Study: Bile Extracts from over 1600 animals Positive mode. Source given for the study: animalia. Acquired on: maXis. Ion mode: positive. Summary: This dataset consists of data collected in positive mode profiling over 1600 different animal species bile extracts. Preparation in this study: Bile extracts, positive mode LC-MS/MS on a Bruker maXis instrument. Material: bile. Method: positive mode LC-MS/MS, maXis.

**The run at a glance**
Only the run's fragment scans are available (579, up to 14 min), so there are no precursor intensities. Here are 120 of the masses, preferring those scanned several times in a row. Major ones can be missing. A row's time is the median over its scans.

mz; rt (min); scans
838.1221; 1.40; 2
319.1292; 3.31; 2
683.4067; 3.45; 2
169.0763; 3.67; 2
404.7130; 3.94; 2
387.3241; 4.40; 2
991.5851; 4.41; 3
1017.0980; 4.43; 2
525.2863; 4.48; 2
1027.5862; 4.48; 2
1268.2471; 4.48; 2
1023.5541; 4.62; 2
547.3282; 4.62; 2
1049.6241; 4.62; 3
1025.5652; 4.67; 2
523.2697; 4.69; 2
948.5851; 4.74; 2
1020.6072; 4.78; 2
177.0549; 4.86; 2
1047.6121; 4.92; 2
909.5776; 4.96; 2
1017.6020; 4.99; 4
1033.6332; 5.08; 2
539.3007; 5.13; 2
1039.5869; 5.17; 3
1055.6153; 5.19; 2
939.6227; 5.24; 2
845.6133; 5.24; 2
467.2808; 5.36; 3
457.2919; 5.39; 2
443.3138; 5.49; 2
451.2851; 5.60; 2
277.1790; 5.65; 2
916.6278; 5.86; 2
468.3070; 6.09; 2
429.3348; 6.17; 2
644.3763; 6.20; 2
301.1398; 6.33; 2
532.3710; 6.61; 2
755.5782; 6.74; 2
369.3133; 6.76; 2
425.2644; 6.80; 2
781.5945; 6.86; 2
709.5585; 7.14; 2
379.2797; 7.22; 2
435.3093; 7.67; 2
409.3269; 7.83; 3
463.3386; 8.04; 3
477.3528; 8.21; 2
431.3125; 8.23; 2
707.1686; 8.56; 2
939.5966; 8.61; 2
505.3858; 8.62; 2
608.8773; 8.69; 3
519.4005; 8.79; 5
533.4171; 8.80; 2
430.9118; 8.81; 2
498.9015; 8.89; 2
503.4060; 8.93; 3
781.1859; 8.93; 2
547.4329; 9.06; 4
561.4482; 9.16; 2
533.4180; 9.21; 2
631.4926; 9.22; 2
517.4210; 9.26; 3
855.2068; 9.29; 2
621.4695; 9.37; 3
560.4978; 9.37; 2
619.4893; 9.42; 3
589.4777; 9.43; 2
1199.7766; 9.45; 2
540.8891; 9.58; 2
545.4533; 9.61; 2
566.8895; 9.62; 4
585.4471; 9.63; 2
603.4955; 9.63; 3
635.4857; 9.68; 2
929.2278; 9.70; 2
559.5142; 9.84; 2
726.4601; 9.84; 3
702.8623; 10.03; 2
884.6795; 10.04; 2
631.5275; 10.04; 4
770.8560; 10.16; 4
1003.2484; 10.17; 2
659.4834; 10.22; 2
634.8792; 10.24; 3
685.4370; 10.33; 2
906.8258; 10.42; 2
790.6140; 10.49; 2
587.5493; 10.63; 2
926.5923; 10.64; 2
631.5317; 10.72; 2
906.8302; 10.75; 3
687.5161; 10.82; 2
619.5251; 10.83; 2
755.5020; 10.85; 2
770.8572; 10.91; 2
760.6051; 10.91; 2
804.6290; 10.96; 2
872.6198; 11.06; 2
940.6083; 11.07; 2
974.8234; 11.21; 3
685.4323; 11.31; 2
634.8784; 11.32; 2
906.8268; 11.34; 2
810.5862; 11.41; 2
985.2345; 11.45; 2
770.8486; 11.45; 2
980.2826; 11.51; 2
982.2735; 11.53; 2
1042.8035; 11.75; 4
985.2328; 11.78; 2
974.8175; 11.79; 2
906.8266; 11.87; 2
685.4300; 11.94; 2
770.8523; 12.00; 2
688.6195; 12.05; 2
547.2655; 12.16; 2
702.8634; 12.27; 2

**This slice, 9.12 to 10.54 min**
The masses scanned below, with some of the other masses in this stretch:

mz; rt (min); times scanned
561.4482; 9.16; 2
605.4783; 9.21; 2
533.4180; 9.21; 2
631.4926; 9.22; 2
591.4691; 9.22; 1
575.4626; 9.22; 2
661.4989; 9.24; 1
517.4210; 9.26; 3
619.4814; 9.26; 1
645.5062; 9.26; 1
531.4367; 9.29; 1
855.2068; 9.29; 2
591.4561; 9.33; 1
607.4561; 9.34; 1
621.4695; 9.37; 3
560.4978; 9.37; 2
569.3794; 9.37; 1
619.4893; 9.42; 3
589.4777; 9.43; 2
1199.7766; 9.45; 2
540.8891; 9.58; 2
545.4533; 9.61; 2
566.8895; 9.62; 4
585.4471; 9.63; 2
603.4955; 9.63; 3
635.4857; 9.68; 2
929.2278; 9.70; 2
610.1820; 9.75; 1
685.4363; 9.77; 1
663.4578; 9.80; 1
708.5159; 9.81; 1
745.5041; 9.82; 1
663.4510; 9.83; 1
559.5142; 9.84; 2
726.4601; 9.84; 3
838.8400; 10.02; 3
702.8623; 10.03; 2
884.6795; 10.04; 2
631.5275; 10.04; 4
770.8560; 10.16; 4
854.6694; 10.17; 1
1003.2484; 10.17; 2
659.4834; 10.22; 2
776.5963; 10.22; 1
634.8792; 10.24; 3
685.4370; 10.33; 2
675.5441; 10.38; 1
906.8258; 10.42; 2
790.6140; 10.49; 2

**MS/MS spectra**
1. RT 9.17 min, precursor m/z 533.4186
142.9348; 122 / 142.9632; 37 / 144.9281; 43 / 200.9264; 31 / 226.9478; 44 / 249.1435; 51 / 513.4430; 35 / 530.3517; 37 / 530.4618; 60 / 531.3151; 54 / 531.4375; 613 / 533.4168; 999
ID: Best ion formula, uncertain: C31H58NaO5+. A better scan would help confirm this.

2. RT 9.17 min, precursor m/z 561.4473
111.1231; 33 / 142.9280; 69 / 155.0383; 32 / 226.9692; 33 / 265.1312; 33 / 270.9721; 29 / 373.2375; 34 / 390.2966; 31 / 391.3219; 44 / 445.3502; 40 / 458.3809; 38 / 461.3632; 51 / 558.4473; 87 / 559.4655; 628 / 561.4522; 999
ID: Best ion formula, uncertain: C33H62NaO5+. A better scan would help confirm this.

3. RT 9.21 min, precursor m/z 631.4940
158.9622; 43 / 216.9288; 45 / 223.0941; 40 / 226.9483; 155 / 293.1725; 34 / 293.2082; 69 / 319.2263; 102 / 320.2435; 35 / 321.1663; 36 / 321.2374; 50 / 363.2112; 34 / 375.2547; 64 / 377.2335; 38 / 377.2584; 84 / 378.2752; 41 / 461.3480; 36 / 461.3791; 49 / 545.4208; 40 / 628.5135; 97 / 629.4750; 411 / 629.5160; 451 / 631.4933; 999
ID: Ion formula C37H68NaO6+; adduct and structure open. A better scan would help confirm this.

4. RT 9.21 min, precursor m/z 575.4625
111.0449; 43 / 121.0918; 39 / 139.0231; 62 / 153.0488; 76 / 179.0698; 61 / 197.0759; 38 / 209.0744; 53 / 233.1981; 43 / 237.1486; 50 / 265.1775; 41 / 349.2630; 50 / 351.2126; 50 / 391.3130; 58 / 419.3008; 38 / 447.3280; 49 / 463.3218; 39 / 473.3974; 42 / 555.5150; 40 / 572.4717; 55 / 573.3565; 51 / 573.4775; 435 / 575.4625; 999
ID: Best ion formula, uncertain: C36H63O5+. A better scan would help confirm this.

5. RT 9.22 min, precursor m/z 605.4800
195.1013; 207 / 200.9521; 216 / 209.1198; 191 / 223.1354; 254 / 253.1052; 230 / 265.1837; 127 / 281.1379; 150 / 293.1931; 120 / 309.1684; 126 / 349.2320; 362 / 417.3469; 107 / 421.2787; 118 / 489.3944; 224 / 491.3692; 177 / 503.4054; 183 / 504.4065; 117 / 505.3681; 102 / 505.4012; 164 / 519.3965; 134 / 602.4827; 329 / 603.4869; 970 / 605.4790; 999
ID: Best ion formula, uncertain: C37H65O6+. A better scan would help confirm this.

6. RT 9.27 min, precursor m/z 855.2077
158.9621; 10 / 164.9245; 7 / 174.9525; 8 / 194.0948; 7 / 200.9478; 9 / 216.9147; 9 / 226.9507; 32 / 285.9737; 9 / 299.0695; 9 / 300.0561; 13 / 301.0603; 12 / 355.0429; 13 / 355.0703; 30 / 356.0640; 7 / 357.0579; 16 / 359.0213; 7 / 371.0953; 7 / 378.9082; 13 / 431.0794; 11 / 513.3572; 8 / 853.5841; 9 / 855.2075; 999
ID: Best ion formula, uncertain: C42H40NaO18+. A better scan would help confirm this. Confidence 0.78.

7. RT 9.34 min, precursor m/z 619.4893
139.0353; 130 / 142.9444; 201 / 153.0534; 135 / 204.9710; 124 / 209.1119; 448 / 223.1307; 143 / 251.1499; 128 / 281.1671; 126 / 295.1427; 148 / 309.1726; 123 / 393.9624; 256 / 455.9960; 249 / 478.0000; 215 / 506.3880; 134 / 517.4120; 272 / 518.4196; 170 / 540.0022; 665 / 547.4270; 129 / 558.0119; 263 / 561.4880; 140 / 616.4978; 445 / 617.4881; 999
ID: Best ion formula, uncertain: C38H67O6+. A better scan would help confirm this. Some main peaks are unassigned, so the spectrum may be mixed.

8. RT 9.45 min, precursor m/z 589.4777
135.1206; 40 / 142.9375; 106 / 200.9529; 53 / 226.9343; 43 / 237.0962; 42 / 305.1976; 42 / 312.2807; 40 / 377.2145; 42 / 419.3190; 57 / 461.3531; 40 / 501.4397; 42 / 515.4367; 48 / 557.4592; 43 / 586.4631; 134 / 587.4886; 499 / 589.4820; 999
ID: Ion formula C35H66NaO5+; adduct and structure open. A better scan would help confirm this.

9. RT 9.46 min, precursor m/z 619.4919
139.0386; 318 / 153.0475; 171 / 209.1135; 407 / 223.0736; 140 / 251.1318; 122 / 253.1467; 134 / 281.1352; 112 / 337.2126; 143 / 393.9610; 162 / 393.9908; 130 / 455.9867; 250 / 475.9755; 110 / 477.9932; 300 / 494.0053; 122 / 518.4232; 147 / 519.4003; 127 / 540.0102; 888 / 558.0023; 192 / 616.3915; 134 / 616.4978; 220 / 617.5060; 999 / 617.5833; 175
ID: Best ion formula, uncertain: C38H67O6+. A better scan would help confirm this. Some main peaks are unassigned, so the spectrum may be mixed.

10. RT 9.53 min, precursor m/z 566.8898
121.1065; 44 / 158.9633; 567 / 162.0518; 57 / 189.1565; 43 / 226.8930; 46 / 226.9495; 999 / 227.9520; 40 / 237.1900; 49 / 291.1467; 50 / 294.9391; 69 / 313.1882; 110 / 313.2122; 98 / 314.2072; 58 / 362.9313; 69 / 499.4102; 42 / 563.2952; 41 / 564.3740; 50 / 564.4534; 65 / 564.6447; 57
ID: Likely salt cluster ion. A better scan would help confirm this. Confidence 0.78.

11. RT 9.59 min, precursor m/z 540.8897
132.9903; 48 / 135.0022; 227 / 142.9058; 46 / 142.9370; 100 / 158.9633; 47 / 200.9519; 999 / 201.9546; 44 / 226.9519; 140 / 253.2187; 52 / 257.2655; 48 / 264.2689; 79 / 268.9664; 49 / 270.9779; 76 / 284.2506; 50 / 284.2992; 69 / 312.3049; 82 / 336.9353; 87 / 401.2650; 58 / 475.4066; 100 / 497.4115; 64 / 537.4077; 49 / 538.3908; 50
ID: Likely inorganic or metal-containing ion. A better scan would help confirm this. Confidence 0.78.

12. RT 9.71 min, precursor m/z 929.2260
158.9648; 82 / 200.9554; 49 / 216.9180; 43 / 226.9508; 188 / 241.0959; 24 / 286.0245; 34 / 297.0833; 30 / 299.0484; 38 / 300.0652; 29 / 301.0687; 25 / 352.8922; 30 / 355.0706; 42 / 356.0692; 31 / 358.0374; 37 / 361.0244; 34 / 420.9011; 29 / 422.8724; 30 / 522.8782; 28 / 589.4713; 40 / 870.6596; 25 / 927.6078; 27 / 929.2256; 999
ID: Likely siloxane background ion. A better scan would help confirm this. Confidence 0.93.

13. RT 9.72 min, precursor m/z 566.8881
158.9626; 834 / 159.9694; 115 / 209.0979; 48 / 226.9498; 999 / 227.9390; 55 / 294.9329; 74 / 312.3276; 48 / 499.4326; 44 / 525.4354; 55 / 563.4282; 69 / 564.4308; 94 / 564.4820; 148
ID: Likely salt cluster ion. Confidence 0.86.

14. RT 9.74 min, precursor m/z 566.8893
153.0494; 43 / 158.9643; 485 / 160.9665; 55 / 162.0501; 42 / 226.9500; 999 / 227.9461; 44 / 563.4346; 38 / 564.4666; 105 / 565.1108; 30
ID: Likely salt cluster ion. Confidence 0.86.

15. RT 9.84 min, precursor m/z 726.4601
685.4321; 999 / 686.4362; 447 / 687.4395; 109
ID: Formula candidates: C35H68NO14+ 0.10.

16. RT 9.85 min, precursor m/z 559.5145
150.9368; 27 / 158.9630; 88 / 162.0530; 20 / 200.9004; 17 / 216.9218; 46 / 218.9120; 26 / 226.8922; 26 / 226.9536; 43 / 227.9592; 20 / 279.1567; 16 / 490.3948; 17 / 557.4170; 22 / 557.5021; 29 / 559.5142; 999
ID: Likely inorganic or metal-containing ion. A better scan would help confirm this. Confidence 0.78.

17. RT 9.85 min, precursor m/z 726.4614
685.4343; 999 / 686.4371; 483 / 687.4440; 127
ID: Formula candidates: C35H68NO14+ 0.64.

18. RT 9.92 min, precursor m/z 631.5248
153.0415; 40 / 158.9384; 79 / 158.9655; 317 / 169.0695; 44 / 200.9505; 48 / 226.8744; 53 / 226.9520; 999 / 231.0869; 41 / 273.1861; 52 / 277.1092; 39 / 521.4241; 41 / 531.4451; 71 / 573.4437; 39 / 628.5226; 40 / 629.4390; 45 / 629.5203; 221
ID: Likely inorganic or metal-containing ion. A better scan would help confirm this. Confidence 0.78.

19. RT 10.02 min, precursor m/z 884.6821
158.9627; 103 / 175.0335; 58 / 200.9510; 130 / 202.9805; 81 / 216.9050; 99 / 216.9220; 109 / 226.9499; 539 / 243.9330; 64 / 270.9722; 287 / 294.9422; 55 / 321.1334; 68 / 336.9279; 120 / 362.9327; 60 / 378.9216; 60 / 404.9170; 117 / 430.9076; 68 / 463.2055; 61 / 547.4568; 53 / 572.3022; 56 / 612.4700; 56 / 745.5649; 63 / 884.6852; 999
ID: Best ion formula, uncertain: C49H95N3O8P+. This ion alone may not settle the call.

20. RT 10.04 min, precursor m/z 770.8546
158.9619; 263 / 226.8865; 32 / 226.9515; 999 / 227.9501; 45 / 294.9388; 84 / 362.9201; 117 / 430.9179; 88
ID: Likely salt cluster ion. A better scan would help confirm this. Confidence 0.88.

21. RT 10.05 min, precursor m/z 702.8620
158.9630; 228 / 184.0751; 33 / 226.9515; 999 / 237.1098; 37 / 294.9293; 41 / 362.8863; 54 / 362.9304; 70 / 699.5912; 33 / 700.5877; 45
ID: Likely salt cluster ion. A better scan would help confirm this. Confidence 0.80.

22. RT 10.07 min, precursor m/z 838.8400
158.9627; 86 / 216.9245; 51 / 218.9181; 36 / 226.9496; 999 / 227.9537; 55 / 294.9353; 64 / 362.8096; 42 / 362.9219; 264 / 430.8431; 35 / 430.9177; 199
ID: Likely salt cluster ion. Confidence 0.89.

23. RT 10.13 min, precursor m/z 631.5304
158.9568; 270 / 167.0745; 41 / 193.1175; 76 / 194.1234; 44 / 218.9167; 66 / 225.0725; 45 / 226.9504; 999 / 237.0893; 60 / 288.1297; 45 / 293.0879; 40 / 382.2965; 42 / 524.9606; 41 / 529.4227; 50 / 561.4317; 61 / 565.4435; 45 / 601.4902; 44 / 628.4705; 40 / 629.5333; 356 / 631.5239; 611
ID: Likely inorganic or metal-containing ion. A better scan would help confirm this. Confidence 0.78.

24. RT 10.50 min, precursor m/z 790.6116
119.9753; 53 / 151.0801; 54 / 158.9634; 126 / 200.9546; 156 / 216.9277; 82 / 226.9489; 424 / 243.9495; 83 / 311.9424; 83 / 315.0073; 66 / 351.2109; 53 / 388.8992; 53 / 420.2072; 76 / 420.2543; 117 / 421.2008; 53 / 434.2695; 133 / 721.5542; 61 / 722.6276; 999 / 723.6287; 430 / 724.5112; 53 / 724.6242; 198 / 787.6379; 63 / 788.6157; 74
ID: Best ion formula, uncertain: C44H87NO8P+. The selected precursor is its M+2 isotope peak.

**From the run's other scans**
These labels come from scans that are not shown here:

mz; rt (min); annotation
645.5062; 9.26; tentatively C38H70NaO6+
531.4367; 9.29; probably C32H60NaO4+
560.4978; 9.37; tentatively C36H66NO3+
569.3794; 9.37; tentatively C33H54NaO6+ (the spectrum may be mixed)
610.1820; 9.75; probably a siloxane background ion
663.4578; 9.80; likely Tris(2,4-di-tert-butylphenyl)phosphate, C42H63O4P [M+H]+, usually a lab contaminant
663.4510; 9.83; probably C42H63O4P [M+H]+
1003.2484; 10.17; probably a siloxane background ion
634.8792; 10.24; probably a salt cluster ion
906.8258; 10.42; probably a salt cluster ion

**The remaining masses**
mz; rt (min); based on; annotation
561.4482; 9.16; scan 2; tentatively C33H62NaO5+
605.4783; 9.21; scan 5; tentatively C37H65O6+
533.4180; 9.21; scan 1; tentatively C31H58NaO5+
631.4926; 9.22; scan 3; probably C37H68NaO6+
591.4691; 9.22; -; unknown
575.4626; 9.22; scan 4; tentatively C36H63O5+
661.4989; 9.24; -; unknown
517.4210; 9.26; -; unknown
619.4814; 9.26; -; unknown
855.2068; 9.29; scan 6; tentatively C42H40NaO18+
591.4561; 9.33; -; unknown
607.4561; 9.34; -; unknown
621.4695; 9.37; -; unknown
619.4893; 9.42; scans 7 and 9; tentatively C38H67O6+ (the spectrum may be mixed)
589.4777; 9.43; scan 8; probably C35H66NaO5+
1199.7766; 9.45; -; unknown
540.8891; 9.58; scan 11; probably an inorganic or metal-containing ion
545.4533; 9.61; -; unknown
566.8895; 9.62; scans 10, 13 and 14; probably a salt cluster ion
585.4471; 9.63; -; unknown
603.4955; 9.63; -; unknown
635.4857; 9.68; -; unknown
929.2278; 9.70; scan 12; probably a siloxane background ion
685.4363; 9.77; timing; probably [M+Na]+ of the molecule that gives 663.4578 (likely Tris(2,4-di-tert-butylphenyl)phosphate), usually a lab contaminant
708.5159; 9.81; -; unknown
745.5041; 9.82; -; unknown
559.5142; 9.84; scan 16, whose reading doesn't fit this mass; unknown
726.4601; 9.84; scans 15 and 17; unknown
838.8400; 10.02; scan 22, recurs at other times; probably a salt cluster ion (perhaps background, or a peak's tail)
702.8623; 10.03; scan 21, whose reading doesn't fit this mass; unknown
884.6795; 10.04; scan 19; tentatively C49H95N3O8P+
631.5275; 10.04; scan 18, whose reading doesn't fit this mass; unknown
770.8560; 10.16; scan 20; probably a salt cluster ion
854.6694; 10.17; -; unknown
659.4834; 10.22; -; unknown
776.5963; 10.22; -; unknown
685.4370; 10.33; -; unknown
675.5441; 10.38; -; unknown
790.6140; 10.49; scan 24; perhaps an isotope peak of C44H87NO8P+

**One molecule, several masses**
- At 9.80 min, 2 masses probably come from one molecule, likely Tris(2,4-di-tert-butylphenyl)phosphate (C42H63O4P), usually a lab contaminant: 663.4578 [M+H]+ and 685.4363 [M+Na]+.